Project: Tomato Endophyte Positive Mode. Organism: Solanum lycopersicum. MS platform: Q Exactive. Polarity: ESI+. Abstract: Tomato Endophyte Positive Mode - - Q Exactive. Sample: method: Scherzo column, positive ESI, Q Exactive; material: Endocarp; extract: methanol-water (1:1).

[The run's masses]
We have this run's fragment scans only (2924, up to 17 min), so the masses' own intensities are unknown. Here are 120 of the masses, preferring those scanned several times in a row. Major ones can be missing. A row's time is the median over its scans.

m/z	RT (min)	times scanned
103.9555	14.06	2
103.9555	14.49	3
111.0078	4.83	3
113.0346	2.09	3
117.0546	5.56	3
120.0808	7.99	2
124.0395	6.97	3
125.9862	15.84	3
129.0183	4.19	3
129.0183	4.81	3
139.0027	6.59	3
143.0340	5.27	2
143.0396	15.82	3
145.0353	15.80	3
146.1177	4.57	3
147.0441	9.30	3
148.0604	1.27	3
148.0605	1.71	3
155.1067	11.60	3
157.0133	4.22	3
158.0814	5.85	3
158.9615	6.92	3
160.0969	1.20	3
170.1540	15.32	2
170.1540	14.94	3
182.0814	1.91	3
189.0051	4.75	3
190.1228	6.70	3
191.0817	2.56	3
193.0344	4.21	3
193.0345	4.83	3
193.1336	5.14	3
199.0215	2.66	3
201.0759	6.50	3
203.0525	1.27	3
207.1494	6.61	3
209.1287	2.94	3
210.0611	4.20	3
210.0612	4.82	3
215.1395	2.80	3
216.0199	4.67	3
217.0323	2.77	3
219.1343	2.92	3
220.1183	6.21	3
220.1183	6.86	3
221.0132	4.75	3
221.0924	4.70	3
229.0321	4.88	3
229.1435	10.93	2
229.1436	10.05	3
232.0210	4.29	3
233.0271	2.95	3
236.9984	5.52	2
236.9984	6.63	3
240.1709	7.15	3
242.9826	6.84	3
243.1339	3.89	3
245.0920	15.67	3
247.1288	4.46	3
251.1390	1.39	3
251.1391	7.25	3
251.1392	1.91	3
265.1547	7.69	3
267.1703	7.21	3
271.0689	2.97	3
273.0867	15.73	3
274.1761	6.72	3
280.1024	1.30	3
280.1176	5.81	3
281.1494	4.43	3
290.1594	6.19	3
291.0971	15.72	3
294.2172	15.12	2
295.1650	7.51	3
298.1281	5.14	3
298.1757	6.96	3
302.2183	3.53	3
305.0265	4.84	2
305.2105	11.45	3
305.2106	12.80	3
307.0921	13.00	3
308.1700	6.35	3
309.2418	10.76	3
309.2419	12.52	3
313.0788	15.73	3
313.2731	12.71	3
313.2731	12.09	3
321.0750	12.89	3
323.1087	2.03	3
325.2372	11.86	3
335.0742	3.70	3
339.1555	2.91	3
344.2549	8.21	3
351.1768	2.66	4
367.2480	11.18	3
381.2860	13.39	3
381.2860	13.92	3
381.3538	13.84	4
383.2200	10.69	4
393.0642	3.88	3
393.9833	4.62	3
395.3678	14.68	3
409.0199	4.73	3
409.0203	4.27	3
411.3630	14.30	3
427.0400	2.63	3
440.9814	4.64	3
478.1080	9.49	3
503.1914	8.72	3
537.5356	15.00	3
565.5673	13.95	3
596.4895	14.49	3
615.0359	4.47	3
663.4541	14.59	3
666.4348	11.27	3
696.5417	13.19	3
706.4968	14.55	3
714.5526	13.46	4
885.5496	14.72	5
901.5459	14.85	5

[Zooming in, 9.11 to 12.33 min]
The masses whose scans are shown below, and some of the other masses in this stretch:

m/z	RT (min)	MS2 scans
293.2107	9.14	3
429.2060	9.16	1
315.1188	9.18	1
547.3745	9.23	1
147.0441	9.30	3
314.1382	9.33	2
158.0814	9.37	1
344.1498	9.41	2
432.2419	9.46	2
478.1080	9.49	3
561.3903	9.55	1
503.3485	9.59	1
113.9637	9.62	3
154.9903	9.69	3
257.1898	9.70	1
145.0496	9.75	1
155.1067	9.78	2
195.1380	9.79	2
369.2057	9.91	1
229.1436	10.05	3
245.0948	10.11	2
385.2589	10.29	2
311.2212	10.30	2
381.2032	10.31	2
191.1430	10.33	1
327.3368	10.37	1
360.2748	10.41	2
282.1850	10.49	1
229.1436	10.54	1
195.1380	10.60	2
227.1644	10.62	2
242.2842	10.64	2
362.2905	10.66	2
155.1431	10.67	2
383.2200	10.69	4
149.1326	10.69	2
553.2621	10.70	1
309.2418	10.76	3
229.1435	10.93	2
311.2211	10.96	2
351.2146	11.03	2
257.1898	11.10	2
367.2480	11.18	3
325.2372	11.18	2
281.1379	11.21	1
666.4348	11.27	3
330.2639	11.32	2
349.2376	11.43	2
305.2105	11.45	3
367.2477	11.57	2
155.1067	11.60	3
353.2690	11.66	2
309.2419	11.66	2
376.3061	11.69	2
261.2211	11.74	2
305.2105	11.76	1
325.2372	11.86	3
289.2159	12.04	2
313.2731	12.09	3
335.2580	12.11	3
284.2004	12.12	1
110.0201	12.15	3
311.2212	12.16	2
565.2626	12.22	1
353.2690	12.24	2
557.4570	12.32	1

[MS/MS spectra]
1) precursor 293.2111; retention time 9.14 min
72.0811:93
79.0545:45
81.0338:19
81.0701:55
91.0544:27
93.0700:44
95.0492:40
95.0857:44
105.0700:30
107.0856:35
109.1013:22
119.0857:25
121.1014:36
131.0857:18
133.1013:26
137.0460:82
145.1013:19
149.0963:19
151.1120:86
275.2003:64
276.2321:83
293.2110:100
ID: The ion is C18H29O3+.
Peaks: 79.0545: C6H7+ | 81.0338: C5H5O+ | 81.0701: C6H9+ | 91.0544: C7H7+ | 93.0700: C7H9+ | 95.0492: C6H7O+ | 95.0857: C7H11+ | 105.0700: C8H9+ | 107.0856: C8H11+ | 109.1013: C8H13+ | 119.0857: C9H11+ | 121.1014: C9H13+ | 131.0857: C10H11+ | 133.1013: C10H13+ | 145.1013: C11H13+ | 149.0963: C10H13O+ | 151.1120: C10H15O+ | 275.2003: C18H27O2+ | 293.2110: C18H29O3+ (precursor)

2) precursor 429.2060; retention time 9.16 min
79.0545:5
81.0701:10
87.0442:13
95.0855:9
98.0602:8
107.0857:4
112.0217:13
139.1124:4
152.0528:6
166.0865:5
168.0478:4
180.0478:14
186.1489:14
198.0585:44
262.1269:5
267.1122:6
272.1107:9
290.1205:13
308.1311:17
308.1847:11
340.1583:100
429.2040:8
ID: By mass alone: 98.0602 C5H8NO+, 95.0855 C7H11+, 87.0442 C4H7O2+, 81.0701 C6H9+. Tentative formulas, best first: C20H33N2O6S+, score 0.16. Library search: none.

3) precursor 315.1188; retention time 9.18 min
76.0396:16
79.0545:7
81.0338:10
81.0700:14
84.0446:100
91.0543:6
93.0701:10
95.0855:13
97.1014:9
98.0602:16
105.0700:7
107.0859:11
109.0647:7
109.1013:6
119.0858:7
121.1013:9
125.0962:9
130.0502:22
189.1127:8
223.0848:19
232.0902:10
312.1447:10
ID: Ion formula probably C13H19N2O7+.
Peaks: 76.0396: C2H6NO2+ | 79.0545: C6H7+ | 81.0338: C5H5O+ | 81.0700: C6H9+ | 84.0446: C4H6NO+ | 91.0543: C7H7+ | 93.0701: C7H9+ | 95.0855: C7H11+ | 97.1014: C7H13+ | 98.0602: C5H8NO+ | 105.0700: C8H9+ | 107.0859: C8H11+ | 109.0647: C7H9O+ | 109.1013: C8H13+ | 119.0858: C9H11+ | 121.1013: C9H13+ | 125.0962: C8H13O+ | 130.0502: C5H8NO3+ | 189.1127: C9H17O4+ | 223.0848: C11H13NO4+•

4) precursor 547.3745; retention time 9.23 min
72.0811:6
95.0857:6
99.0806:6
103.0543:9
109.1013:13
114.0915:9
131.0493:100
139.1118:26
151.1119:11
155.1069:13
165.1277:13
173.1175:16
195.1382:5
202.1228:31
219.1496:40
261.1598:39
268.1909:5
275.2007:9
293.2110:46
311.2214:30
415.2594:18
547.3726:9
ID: Ion formula probably C31H51N2O6+.
Peaks: 72.0811: C4H10N+ | 95.0857: C7H11+ | 99.0806: C6H11O+ | 103.0543: C8H7+ | 109.1013: C8H13+ | 114.0915: C6H12NO+ | 131.0493: C9H7O+ | 139.1118: C9H15O+ | 151.1119: C10H15O+ | 155.1069: C9H15O2+ | 165.1277: C11H17O+ | 173.1175: C9H17O3+ | 195.1382: C12H19O2+ | 202.1228: C13H16NO+ | 219.1496: C13H19N2O+ | 261.1598: C15H21N2O2+ | 268.1909: C15H26NO3+ | 275.2007: C18H27O2+ | 293.2110: C18H29O3+ | 311.2214: C18H31O4+ | 415.2594: C24H35N2O4+ | 547.3726: C31H51N2O6+ (precursor)

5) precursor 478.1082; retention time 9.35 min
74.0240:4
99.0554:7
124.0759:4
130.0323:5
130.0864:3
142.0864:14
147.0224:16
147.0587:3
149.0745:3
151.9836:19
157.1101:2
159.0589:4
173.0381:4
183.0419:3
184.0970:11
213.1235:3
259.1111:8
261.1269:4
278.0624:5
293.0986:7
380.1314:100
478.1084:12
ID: Mass differences fit H3PO4 to 380.1314. By mass alone: 142.0864 C7H12NO2+, 99.0554 C4H7N2O+. No confident formula. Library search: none.

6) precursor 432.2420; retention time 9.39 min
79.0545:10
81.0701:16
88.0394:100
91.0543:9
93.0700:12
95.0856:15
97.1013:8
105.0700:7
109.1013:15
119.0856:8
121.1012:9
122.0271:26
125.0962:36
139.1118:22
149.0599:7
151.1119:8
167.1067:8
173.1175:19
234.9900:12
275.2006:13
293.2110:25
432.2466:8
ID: Ion formula probably C21H38NO6S+.
Peaks: 79.0545: C6H7+ | 81.0701: C6H9+ | 88.0394: C3H6NO2+ | 91.0543: C7H7+ | 93.0700: C7H9+ | 95.0856: C7H11+ | 97.1013: C7H13+ | 105.0700: C8H9+ | 109.1013: C8H13+ | 119.0856: C9H11+ | 121.1012: C9H13+ | 122.0271: C3H8NO2S+ | 125.0962: C8H13O+ | 139.1118: C9H15O+ | 149.0599: C9H9O2+ | 151.1119: C10H15O+ | 167.1067: C10H15O2+ | 173.1175: C9H17O3+ | 275.2006: C18H27O2+ | 293.2110: C18H29O3+ | 432.2466: C21H38NO6S+ (precursor)

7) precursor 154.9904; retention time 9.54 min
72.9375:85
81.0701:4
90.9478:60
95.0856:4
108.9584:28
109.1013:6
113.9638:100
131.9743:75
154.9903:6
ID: Likely inorganic or metal-containing ion.

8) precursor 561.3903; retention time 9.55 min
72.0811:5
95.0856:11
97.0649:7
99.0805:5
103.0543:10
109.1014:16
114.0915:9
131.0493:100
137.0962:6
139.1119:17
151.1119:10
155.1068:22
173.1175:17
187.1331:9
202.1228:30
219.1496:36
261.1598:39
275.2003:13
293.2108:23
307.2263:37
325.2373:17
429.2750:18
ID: Ion formula probably C32H53N2O6+.
Peaks: 72.0811: C4H10N+ | 95.0856: C7H11+ | 97.0649: C6H9O+ | 99.0805: C6H11O+ | 103.0543: C8H7+ | 109.1014: C8H13+ | 114.0915: C6H12NO+ | 131.0493: C9H7O+ | 137.0962: C9H13O+ | 139.1119: C9H15O+ | 151.1119: C10H15O+ | 155.1068: C9H15O2+ | 173.1175: C9H17O3+ | 187.1331: C10H19O3+ | 202.1228: C13H16NO+ | 219.1496: C13H19N2O+ | 261.1598: C15H21N2O2+ | 275.2003: C18H27O2+ | 293.2108: C18H29O3+ | 307.2263: C19H31O3+ | 325.2373: C19H33O4+ | 429.2750: C25H37N2O4+

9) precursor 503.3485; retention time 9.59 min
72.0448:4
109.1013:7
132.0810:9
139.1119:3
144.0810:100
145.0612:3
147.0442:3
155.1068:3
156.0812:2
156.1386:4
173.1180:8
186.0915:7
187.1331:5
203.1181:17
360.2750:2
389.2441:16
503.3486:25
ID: Ion formula probably C29H47N2O5+.
Peaks: 72.0448: C3H6NO+ | 109.1013: C8H13+ | 132.0810: C9H10N+ | 144.0810: C10H10N+ | 173.1180: C9H17O3+ | 186.0915: C12H12NO+ | 187.1331: C10H19O3+ | 203.1181: C12H15N2O+ | 389.2441: C22H33N2O4+ | 503.3486: C29H47N2O5+ (precursor)

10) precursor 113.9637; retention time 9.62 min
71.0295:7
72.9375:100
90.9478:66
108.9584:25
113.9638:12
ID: Probably not a sample metabolite as such: iron adduct ion, FeC2H4NO+.

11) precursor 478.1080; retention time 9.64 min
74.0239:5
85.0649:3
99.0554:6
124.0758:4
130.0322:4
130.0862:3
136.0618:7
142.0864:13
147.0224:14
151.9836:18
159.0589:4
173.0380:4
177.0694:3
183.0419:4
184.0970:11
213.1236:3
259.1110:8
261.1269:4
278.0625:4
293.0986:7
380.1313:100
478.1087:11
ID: Mass differences fit H3PO4 to 380.1313. By mass alone: 142.0864 C7H12NO2+, 136.0618 C5H6N5+, 99.0554 C4H7N2O+. No confident formula. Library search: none.

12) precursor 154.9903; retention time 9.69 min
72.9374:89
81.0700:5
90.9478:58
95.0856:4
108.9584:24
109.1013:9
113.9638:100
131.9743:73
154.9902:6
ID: Likely inorganic or metal-containing ion.

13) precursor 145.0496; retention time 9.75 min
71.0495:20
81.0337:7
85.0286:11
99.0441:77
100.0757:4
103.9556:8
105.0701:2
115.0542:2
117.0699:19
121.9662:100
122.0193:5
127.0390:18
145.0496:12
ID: The ion is C6H9O4+.
Peaks: 71.0495: C4H7O+ | 81.0337: C5H5O+ | 85.0286: C4H5O2+ | 99.0441: C5H7O2+ | 127.0390: C6H7O3+ | 145.0496: C6H9O4+ (precursor)

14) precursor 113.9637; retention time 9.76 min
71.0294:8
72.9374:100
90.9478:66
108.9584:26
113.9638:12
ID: Probably not a sample metabolite as such: iron adduct ion, FeC2H4NO+.

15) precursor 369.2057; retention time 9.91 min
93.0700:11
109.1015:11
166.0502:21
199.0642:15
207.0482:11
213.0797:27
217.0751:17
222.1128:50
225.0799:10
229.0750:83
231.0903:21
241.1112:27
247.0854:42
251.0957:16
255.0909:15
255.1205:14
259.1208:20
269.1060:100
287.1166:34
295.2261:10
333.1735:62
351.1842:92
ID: By mass alone: 109.1015 C8H13+, 93.0700 C7H9+. No confident formula. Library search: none.

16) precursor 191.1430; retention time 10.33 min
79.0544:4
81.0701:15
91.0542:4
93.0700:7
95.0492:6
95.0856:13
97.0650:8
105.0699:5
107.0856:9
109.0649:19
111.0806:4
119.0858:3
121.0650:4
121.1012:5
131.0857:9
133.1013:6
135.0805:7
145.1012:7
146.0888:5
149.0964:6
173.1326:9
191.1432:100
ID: Ion C13H19O+, likely [M+H]+ of C13H18O; structure open.
Peaks: 79.0544: C6H7+ | 81.0701: C6H9+ | 91.0542: C7H7+ | 93.0700: C7H9+ | 95.0492: C6H7O+ | 95.0856: C7H11+ | 97.0650: C6H9O+ | 105.0699: C8H9+ | 107.0856: C8H11+ | 109.0649: C7H9O+ | 111.0806: C7H11O+ | 119.0858: C9H11+ | 121.0650: C8H9O+ | 121.1012: C9H13+ | 131.0857: C10H11+ | 133.1013: C10H13+ | 135.0805: C9H11O+ | 145.1012: C11H13+ | 149.0964: C10H13O+ | 173.1326: C13H17+ | 191.1432: C13H19O+ (precursor)

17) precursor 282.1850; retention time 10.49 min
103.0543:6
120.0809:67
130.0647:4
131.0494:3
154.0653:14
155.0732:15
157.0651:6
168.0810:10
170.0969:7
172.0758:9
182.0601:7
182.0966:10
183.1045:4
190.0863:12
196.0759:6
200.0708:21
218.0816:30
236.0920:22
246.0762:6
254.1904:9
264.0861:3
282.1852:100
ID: Ion formula probably C19H24NO+.
Peaks: 103.0543: C8H7+ | 120.0809: C8H10N+ | 130.0647: C9H8N+ | 131.0494: C9H7O+ | 154.0653: C11H8N+ | 155.0732: C11H9N+• | 157.0651: C11H9O+ | 168.0810: C12H10N+ | 170.0969: C12H12N+ | 172.0758: C11H10NO+ | 182.0601: C12H8NO+ | 182.0966: C13H12N+ | 196.0759: C13H10NO+ | 254.1904: C18H24N+ | 282.1852: C19H24NO+ (precursor)

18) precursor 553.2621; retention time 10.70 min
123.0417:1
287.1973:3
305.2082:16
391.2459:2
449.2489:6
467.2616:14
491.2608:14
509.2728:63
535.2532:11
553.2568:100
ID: Mass differences fit H2O to 535.2532, CO2 to 509.2728, C3H2O3 to 467.2616. No confident formula. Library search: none.

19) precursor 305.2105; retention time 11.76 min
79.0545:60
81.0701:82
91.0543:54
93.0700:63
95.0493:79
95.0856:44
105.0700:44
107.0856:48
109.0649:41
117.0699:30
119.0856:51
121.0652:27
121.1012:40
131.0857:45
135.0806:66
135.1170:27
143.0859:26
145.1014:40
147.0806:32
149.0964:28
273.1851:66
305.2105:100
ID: Mass differences fit CH4O to 273.1851. By mass alone: 149.0964 C10H13O+, 145.1014 C11H13+, 143.0859 C11H11+, 135.1170 C10H15+, 135.0806 C9H11O+, 131.0857 C10H11+, 121.1012 C9H13+, 121.0652 C8H9O+, 119.0856 C9H11+, 117.0699 C9H9+, 109.0649 C7H9O+, 107.0856 C8H11+, 105.0700 C8H9+, 95.0856 C7H11+, 95.0493 C6H7O+, 93.0700 C7H9+, 91.0543 C7H7+, 81.0701 C6H9+, 79.0545 C6H7+. No confident formula. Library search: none.

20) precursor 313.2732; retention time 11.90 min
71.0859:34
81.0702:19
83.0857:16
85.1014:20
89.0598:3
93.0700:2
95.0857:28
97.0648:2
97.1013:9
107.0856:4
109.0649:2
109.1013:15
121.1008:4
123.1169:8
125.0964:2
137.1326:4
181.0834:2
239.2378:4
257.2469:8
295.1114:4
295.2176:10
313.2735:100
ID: Likely the lipid MG 16:0 (C19H38O4, [M+H-H2O]+).
Peaks: 71.0859: C5H11+ | 81.0702: C6H9+ | 83.0857: C6H11+ | 85.1014: C6H13+ | 93.0700: C7H9+ | 95.0857: C7H11+ | 97.0648: C6H9O+ | 97.1013: C7H13+ | 107.0856: C8H11+ | 109.0649: C7H9O+ | 109.1013: C8H13+ | 121.1008: C9H13+ | 123.1169: C9H15+ | 125.0964: C8H13O+ | 137.1326: C10H17+ | 239.2378: C16H31O+ | 257.2469: C16H33O2+ | 313.2735: C19H37O3+ (precursor)

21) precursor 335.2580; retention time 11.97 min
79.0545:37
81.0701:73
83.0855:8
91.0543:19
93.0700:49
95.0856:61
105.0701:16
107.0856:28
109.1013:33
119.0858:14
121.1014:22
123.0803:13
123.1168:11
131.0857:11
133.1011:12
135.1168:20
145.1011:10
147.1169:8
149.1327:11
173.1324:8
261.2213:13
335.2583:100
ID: Tentatively the lipid MG 18:3 (C21H36O4, [M+H-H2O]+).
Peaks: 79.0545: C6H7+ | 81.0701: C6H9+ | 83.0855: C6H11+ | 91.0543: C7H7+ | 93.0700: C7H9+ | 95.0856: C7H11+ | 105.0701: C8H9+ | 107.0856: C8H11+ | 109.1013: C8H13+ | 119.0858: C9H11+ | 121.1014: C9H13+ | 123.0803: C8H11O+ | 123.1168: C9H15+ | 131.0857: C10H11+ | 133.1011: C10H13+ | 135.1168: C10H15+ | 145.1011: C11H13+ | 147.1169: C11H15+ | 149.1327: C11H17+ | 173.1324: C13H17+ | 261.2213: C18H29O+ | 335.2583: C21H35O3+ (precursor)

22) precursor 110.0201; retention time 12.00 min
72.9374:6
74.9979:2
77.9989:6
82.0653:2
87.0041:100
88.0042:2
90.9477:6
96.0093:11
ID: Likely inorganic or metal-containing ion.

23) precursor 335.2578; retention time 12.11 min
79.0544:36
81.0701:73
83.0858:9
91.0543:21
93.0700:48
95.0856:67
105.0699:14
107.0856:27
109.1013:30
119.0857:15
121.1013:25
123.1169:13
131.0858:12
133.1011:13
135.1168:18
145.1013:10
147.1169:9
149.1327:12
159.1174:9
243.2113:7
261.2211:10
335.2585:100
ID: Tentatively the lipid MG 18:3 (C21H36O4, [M+H-H2O]+).
Peaks: 79.0544: C6H7+ | 81.0701: C6H9+ | 83.0858: C6H11+ | 91.0543: C7H7+ | 93.0700: C7H9+ | 95.0856: C7H11+ | 105.0699: C8H9+ | 107.0856: C8H11+ | 109.1013: C8H13+ | 119.0857: C9H11+ | 121.1013: C9H13+ | 123.1169: C9H15+ | 131.0858: C10H11+ | 133.1011: C10H13+ | 135.1168: C10H15+ | 145.1013: C11H13+ | 147.1169: C11H15+ | 149.1327: C11H17+ | 159.1174: C12H15+ | 243.2113: C18H27+ | 261.2211: C18H29O+ | 335.2585: C21H35O3+ (precursor)

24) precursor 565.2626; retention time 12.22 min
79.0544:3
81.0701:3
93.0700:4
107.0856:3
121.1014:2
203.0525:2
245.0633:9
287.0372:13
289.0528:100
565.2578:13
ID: Tentative formulas, best first: C27H42NaO11+, score 0.59. The first would be C27H42O11 as [M+Na]+. Under C27H42NaO11+: peaks explained: 289.0528 C9H14NaO9+, 287.0372 C9H12NaO9+, 245.0633 C8H14NaO7+, 93.0700 C7H9+. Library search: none.

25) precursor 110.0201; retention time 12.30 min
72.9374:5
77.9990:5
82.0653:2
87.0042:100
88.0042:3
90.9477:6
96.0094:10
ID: Likely inorganic or metal-containing ion.

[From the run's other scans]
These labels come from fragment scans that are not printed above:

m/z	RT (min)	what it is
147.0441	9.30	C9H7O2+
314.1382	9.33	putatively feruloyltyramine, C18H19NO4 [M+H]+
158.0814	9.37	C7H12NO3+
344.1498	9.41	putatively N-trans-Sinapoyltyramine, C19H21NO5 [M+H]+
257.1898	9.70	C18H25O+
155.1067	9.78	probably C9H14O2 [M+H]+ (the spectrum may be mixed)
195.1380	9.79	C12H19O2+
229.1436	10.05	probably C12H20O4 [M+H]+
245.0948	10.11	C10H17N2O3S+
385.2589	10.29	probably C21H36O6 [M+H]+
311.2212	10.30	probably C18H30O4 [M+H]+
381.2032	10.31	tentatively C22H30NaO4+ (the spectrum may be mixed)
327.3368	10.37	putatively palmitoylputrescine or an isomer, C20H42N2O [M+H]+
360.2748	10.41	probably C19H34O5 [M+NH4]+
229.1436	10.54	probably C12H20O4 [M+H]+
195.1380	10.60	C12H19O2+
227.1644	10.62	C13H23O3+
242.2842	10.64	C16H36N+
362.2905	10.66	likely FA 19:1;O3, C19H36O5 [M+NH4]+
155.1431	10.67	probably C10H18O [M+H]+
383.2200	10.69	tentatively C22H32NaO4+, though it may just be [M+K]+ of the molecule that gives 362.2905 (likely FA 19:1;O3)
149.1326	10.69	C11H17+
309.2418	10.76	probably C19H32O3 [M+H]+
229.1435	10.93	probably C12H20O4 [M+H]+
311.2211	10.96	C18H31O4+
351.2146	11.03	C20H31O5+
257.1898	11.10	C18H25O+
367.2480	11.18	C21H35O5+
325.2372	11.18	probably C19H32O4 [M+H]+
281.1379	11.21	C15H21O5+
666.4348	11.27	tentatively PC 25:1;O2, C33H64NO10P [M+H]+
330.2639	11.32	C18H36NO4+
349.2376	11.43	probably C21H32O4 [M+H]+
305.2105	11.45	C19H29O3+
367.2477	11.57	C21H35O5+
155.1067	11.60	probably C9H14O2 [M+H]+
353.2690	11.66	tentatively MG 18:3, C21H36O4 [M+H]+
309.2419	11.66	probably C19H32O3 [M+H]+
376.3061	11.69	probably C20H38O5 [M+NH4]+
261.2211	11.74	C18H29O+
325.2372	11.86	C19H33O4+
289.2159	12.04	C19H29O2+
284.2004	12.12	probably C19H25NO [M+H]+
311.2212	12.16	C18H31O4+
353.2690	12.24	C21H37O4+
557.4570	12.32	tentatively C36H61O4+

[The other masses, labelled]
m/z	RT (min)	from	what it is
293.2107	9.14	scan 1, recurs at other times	C18H29O3+ (perhaps background, or a peak's tail)
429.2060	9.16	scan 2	unassigned
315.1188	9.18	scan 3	tentatively C13H19N2O7+
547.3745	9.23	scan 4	tentatively C31H51N2O6+
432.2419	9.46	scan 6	tentatively C21H38NO6S+
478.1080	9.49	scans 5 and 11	unassigned
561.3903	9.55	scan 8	tentatively C32H53N2O6+
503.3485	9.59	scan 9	tentatively C29H47N2O5+
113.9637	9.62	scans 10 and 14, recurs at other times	probably an iron adduct ion (perhaps background, or a peak's tail)
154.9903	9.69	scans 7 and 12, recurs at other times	probably an inorganic or metal-containing ion (perhaps background, or a peak's tail)
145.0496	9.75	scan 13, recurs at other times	C6H9O4+ (perhaps background, or a peak's tail)
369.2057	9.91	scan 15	unassigned
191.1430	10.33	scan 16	probably C13H18O [M+H]+
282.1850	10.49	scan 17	tentatively C19H24NO+
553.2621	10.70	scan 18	unassigned
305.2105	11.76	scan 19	unassigned
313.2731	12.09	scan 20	likely MG 16:0, C19H38O4 [M+H-H2O]+
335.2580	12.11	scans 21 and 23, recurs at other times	tentatively MG 18:3, C21H36O4 [M+H-H2O]+ (perhaps background, or a peak's tail)
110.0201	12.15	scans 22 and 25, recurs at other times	probably an inorganic or metal-containing ion (perhaps background, or a peak's tail)
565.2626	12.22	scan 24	unassigned